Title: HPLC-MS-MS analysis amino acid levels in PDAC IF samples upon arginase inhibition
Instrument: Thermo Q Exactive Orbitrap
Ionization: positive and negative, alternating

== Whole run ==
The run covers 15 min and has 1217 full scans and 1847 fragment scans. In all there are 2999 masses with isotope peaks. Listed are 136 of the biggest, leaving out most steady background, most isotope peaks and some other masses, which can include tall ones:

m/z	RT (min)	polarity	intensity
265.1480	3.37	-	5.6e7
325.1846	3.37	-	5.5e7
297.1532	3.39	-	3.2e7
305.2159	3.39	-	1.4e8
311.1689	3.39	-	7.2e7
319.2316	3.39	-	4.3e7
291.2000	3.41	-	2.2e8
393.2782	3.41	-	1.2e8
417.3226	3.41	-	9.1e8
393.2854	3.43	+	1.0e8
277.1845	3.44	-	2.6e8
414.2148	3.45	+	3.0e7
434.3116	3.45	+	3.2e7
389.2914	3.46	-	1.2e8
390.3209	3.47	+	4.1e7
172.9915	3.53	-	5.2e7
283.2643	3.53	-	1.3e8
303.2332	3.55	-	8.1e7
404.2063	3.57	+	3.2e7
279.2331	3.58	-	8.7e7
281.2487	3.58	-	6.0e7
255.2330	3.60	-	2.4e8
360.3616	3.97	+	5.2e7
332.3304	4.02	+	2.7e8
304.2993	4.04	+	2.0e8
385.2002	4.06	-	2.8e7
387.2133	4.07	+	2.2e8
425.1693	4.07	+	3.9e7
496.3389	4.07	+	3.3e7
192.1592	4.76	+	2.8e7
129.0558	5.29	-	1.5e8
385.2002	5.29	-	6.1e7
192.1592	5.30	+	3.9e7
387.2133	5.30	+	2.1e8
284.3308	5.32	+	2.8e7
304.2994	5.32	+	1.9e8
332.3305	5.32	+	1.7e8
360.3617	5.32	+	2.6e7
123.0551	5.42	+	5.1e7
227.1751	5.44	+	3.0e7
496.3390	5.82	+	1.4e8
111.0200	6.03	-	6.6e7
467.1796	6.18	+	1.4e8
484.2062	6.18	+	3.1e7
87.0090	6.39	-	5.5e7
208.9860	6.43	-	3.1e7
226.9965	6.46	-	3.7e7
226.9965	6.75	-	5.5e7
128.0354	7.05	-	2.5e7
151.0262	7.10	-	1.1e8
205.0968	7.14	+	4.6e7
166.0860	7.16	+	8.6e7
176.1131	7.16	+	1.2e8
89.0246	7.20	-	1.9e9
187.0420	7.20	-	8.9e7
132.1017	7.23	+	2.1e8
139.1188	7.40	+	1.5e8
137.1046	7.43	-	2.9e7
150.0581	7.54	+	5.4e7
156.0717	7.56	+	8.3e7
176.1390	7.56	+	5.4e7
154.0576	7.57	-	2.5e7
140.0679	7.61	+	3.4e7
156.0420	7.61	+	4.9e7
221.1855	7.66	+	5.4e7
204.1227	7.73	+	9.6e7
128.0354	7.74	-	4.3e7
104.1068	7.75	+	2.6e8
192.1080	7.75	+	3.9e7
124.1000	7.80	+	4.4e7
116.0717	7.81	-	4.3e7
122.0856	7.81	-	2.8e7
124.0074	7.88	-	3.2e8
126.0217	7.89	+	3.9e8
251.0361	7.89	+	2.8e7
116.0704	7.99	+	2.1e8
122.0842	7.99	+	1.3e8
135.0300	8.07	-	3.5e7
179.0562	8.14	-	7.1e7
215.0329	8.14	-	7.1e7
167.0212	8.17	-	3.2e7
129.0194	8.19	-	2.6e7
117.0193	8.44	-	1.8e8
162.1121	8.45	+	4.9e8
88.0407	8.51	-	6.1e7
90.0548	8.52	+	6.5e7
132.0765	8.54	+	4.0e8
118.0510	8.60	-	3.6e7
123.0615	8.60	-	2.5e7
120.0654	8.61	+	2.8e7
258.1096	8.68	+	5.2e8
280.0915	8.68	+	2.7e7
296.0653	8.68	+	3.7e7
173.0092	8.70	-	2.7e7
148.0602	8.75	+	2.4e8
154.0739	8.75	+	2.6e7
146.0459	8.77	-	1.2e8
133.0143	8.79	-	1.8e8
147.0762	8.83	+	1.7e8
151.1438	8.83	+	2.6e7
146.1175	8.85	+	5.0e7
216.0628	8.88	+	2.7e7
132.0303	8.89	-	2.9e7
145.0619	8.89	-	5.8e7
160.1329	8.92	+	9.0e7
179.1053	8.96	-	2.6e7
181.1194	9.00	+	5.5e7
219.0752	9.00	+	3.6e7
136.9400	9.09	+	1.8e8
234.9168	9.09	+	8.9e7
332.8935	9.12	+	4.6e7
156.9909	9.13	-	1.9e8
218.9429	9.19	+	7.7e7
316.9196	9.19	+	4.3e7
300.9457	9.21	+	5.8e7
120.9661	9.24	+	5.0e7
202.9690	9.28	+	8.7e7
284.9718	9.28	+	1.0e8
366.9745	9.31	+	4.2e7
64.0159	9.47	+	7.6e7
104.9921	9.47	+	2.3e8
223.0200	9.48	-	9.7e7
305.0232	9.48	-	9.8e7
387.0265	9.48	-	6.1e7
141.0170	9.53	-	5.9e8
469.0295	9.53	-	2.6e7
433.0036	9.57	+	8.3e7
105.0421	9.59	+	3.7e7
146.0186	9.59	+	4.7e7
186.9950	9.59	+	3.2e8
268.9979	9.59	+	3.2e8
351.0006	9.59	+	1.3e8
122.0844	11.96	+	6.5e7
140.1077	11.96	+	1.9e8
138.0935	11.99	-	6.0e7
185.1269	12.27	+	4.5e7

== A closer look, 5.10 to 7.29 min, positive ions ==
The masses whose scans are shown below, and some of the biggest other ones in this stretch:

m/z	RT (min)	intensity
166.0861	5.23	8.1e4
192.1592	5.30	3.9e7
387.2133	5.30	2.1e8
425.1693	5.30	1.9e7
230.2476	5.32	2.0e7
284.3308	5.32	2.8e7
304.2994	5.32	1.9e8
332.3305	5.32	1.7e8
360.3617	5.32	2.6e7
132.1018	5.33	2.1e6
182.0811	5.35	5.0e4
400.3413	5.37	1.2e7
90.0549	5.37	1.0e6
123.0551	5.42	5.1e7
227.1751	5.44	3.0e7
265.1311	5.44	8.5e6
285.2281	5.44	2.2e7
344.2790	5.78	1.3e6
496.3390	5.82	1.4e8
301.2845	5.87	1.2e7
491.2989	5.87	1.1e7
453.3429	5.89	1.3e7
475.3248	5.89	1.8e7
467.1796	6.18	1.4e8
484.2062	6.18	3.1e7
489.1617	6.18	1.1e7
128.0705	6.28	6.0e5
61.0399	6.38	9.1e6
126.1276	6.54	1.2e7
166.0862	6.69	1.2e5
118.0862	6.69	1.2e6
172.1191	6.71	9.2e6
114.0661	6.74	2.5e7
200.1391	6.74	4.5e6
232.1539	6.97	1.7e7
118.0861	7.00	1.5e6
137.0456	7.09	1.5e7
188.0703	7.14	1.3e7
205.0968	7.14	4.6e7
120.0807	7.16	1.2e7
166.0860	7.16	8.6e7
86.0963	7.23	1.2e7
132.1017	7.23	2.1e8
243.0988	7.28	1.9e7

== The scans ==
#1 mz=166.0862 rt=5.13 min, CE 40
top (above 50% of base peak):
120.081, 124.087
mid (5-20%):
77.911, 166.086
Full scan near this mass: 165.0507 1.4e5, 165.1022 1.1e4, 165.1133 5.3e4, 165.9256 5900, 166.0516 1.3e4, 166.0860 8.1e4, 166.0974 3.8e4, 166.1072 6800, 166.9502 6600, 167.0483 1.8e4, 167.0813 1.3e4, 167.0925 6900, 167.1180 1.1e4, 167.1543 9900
Likely formula C9H11NO2 ([M+H]+, ion C9H12NO2+). (p = 0.77).
Candidates for C9H11NO2 [M+H]+, with the chance of each:
  Phenylalanine, NC(Cc1ccccc1)C(=O)O, p=10%
  something else, p=90%
Peak formulas, by exact mass:
  166.086 precursor
  120.081 C8H10N+ (loss of CH2O2)

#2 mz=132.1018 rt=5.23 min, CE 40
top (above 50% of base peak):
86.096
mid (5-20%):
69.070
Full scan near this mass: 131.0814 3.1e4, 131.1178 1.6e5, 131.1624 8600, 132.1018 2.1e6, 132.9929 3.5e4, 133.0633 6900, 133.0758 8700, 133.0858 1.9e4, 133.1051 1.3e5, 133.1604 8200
Tentatively Isoleucine, CCC(C)C(N)C(=O)O or a related isomer (C6H13NO2, [M+H]+). (p = 0.53). Likely class: Carboxylic acids and derivatives.
Candidates for C6H13NO2 [M+H]+, with the chance of each:
  Isoleucine, CCC(C)C(N)C(=O)O, p=32%
  Leucine, CC(C)CC(N)C(=O)O, p=9%
  Norleucine, CCCCC(N)C(=O)O, p=3%
  something else, p=56%
Peak formulas, by exact mass:
  86.096 C5H12N+ (loss of CH2O2)
  69.070 C5H9+ (loss of CH5NO2)

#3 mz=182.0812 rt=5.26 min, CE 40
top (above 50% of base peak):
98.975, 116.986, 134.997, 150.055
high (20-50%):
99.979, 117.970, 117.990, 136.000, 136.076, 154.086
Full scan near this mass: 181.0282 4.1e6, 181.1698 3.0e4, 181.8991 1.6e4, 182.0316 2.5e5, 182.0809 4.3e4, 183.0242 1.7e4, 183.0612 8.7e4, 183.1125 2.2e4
Tentative composition C9H12NO3+. Some main peaks are unassigned, so the spectrum may be mixed. The spectrum may be mixed.

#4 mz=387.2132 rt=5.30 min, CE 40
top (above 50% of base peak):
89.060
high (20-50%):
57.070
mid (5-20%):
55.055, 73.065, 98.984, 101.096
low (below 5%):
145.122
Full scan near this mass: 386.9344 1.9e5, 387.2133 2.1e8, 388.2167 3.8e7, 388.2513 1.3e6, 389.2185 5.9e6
Tentatively bis[2-(2-butoxyethoxy)ethyl] hydrogen phosphate, CCCCOCCOCCOP(=O)(O)OCCOCCOCCCC (C16H35O8P, [M+H]+). (p = 0.70). Likely class: Organic phosphoric acids and derivatives.
Candidates for C16H35O8P [M+H]+, with the chance of each:
  bis[2-(2-butoxyethoxy)ethyl] hydrogen phosphate, CCCCOCCOCCOP(=O)(O)OCCOCCOCCCC, p=70%
  something else, p=30%
Peak formulas, by exact mass:
  145.122 C8H17O2+
  101.096 C6H13O+
  98.984 H4O4P+
  89.060 C4H9O2+
  73.065 C4H9O+
  57.070 C4H9+
  55.055 C4H7+

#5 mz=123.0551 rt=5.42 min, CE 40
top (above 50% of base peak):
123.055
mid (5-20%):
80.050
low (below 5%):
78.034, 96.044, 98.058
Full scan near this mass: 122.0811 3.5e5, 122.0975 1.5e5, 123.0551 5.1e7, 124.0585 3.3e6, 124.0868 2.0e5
Likely Nicotinamide, NC(=O)c1cccnc1 (C6H6N2O, [M+H]+). (p = 0.89). Likely class: Pyridines and derivatives.
Candidates for C6H6N2O [M+H]+, with the chance of each:
  Nicotinamide, NC(=O)c1cccnc1, p=89%
  something else, p=11%
Peak formulas, by exact mass:
  123.055 precursor
  96.044 C5H6NO+ (loss of HCN)
  80.050 C5H6N+ (loss of HNCO)
  78.034 C5H4N+ (loss of CH3NO)

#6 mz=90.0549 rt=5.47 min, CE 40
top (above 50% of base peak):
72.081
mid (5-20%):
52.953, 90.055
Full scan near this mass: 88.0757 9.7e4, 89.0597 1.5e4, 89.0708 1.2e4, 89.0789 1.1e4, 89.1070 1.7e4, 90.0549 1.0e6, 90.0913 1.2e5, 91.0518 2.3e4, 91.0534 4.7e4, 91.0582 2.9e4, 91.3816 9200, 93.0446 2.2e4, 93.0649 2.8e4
The ion is C3H8NO2+. A better scan would help confirm this. Some main peaks are unassigned, so the spectrum may be mixed.

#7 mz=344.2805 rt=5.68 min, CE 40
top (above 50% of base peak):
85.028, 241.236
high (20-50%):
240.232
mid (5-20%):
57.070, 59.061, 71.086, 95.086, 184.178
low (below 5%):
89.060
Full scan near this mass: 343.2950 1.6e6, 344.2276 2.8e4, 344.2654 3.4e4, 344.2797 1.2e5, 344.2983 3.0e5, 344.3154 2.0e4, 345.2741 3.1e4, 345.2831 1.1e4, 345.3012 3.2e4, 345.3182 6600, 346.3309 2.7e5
Tentative composition C19H38NO4+. The spectrum may be mixed.

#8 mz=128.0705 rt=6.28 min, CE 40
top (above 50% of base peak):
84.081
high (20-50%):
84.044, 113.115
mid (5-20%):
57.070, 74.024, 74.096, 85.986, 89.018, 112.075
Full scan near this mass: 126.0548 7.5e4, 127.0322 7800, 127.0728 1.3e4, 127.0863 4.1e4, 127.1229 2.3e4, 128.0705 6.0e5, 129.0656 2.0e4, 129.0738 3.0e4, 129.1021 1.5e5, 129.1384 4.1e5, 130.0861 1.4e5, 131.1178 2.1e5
Tentative composition C6H10NO2+. (p = 0.78).
Peak formulas, by exact mass:
  84.081 C5H10N+ (loss of CO2)
  84.044 C4H6NO+ (loss of C2H4O)
  74.024 C2H4NO2+ (loss of C4H6)
  57.070 C4H9+ (loss of C2HNO2)

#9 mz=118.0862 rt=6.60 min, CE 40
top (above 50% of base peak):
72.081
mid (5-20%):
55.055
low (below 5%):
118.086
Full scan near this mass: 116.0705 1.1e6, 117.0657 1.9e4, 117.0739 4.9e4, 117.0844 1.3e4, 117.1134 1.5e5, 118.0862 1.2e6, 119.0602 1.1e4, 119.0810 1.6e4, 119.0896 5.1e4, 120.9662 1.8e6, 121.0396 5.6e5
The ion is C5H12NO2+. (p = 1.00). Likely class: Carboxylic acids and derivatives.
Peak formulas, by exact mass:
  118.086 precursor
  72.081 C4H10N+ (loss of CH2O2)
  55.055 C4H7+ (loss of CH5NO2)

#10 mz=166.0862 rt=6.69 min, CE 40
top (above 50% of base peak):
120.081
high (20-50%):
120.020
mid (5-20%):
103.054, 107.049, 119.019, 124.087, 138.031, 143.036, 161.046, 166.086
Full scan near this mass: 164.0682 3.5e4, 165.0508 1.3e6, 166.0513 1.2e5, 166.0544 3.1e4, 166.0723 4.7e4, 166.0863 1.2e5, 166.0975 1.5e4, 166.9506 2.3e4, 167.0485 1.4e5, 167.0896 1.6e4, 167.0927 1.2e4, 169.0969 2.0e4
The ion is C9H12NO2+. (p = 1.00).
Peak formulas, by exact mass:
  166.086 precursor
  120.081 C8H10N+ (loss of CH2O2)
  120.020 C7H4O2+•
  107.049 C7H7O+ (loss of C2H5NO)
  103.054 C8H7+ (loss of CH5NO2)

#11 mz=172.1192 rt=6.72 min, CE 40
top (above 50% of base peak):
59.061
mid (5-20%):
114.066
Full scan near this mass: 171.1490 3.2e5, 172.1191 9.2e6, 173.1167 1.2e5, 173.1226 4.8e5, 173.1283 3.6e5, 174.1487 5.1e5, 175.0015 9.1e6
The ion is C6H14N5O+. (p = 0.98).
Peak formulas, by exact mass:
  114.066 C4H8N3O+ (loss of C2H6N2)
  59.061 C2H7N2+

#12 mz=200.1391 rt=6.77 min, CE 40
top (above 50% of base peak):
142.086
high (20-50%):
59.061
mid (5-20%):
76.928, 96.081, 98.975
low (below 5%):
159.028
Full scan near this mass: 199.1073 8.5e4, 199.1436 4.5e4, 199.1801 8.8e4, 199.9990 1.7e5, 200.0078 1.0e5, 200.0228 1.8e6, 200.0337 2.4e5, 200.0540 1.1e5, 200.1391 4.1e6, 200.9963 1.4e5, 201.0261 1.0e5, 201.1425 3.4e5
Tentative composition C9H18N3O2+. (p = 0.86).
Peak formulas, by exact mass:
  142.086 C7H12NO2+ (loss of C2H6N2)
  96.081 C6H10N+
  59.061 C2H7N2+

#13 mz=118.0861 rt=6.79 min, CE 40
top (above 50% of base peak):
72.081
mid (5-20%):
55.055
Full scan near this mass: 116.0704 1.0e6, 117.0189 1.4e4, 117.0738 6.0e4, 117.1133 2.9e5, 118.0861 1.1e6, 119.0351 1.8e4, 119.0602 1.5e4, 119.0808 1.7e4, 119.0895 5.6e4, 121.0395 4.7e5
The ion is C5H12NO2+. (p = 1.00). Likely class: Carboxylic acids and derivatives.
Peak formulas, by exact mass:
  72.081 C4H10N+ (loss of CH2O2)
  55.055 C4H7+ (loss of CH5NO2)

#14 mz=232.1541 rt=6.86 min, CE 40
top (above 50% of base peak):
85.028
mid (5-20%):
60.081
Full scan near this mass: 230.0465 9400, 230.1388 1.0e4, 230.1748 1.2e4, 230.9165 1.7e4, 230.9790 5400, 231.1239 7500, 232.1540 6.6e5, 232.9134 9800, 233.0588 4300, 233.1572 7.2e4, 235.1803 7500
[M]+ of CAR 4:0, C11H22NO4; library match, given at the level the spectrum supports. Compound class: acylcarnitine.
Peak formulas, by exact mass:
  85.028 C4H5O2+
  60.081 C3H10N+

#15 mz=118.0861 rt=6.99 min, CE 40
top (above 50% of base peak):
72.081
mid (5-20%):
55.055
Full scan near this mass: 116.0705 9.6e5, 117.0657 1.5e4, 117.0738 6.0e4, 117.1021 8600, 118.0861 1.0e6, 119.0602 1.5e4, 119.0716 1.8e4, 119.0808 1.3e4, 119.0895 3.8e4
The ion is C5H12NO2+. (p = 1.00). Likely class: Carboxylic acids and derivatives.
Peak formulas, by exact mass:
  72.081 C4H10N+ (loss of CH2O2)
  55.055 C4H7+ (loss of CH5NO2)

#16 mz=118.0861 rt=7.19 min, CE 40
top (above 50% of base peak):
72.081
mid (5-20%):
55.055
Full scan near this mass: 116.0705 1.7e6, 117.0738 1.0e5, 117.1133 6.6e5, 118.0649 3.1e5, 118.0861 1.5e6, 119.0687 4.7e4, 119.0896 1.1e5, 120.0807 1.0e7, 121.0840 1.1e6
The ion is C5H12NO2+. (p = 1.00). Likely class: Carboxylic acids and derivatives.
Peak formulas, by exact mass:
  72.081 C4H10N+ (loss of CH2O2)
  55.055 C4H7+ (loss of CH5NO2)

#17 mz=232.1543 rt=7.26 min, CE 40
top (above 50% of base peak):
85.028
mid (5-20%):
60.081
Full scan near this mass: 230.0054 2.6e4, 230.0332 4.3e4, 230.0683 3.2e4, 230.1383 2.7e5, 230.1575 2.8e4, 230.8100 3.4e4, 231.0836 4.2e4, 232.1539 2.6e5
Fragments are those of a acylcarnitine. Mass fits CAR 4:0, C11H21NO4, as [M+H]+.
Peak formulas, by exact mass:
  85.028 C4H5O2+
  60.081 C3H10N+

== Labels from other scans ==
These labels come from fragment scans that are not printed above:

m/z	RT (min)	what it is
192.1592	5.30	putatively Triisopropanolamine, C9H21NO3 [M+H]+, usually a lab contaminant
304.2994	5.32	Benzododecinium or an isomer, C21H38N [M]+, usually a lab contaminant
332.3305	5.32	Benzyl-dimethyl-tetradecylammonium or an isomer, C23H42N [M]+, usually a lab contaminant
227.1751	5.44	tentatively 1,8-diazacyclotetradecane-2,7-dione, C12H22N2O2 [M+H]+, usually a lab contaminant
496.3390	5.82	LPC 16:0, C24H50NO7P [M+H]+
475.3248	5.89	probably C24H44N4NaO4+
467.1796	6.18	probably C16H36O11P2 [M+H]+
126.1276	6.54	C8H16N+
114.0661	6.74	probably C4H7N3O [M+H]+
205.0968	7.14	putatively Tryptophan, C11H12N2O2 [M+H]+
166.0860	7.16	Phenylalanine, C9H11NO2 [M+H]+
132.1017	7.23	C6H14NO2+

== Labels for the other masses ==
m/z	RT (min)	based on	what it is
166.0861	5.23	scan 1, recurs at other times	probably C9H11NO2 [M+H]+ (perhaps background, or a peak's tail)
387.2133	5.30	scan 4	tentatively bis[2-(2-butoxyethoxy)ethyl] hydrogen phosphate, C16H35O8P [M+H]+, usually a lab contaminant
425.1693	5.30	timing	probably [M+K]+ of the molecule that gives 387.2133 (C16H35O8P), usually a lab contaminant
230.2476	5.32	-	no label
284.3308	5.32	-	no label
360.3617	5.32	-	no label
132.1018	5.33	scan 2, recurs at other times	tentatively Isoleucine or an isomer, C6H13NO2 [M+H]+ (perhaps background, or a peak's tail)
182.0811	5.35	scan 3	tentatively C9H12NO3+ (the spectrum may be mixed)
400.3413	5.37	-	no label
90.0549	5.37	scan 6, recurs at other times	probably C3H8NO2+ (the spectrum may be mixed) (perhaps background, or a peak's tail)
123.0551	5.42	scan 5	likely Nicotinamide, C6H6N2O [M+H]+
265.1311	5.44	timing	probably [M+K]+ of the molecule that gives 227.1751 (tentatively 1,8-diazacyclotetradecane-2,7-dione), usually a lab contaminant
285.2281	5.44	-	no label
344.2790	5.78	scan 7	tentatively C19H38NO4+ (the spectrum may be mixed)
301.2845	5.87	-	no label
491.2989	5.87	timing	probably [M+K]+ of the molecule that gives 475.3248 (C24H44N4O4)
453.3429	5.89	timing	probably [M+H]+ of the molecule that gives 475.3248 (C24H44N4O4)
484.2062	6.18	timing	probably [M+NH4]+ of the molecule that gives 467.1796 (C16H36O11P2)
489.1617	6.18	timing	probably [M+Na]+ of the molecule that gives 467.1796 (C16H36O11P2)
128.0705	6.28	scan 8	tentatively C6H10NO2+
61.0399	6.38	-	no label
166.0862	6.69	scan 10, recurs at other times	C9H12NO2+ (perhaps background, or a peak's tail)
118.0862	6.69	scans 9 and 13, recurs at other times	C5H12NO2+ (perhaps background, or a peak's tail)
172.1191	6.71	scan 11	C6H14N5O+
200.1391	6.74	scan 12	tentatively C9H18N3O2+
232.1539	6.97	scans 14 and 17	putatively CAR 4:0, C11H22NO4 [M]+
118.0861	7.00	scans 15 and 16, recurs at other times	C5H12NO2+ (perhaps background, or a peak's tail)
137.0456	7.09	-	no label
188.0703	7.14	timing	probably [M+H-NH3]+ of the molecule that gives 205.0968 (putatively Tryptophan)
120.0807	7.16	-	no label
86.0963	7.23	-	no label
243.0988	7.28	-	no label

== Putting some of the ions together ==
- At 5.30 min, 2 masses probably come from one molecule, tentatively bis[2-(2-butoxyethoxy)ethyl] hydrogen phosphate (C16H35O8P), usually a lab contaminant: 387.2133 [M+H]+ and 425.1693 [M+K]+.
- At 5.44 min, 2 masses probably come from one molecule, tentatively 1,8-diazacyclotetradecane-2,7-dione (C12H22N2O2), usually a lab contaminant: 227.1751 [M+H]+ and 265.1311 [M+K]+.
- At 5.89 min, 3 masses probably come from one molecule, C24H44N4O4: 475.3248 [M+Na]+, 453.3429 [M+H]+ and 491.2989 [M+K]+.
- At 6.18 min, 3 masses probably come from one molecule, C16H36O11P2: 467.1796 [M+H]+, 489.1617 [M+Na]+ and 484.2062 [M+NH4]+.
- At 7.14 min, 2 masses probably come from one molecule, putatively Tryptophan (C11H12N2O2): 205.0968 [M+H]+ and 188.0703 [M+H-NH3]+.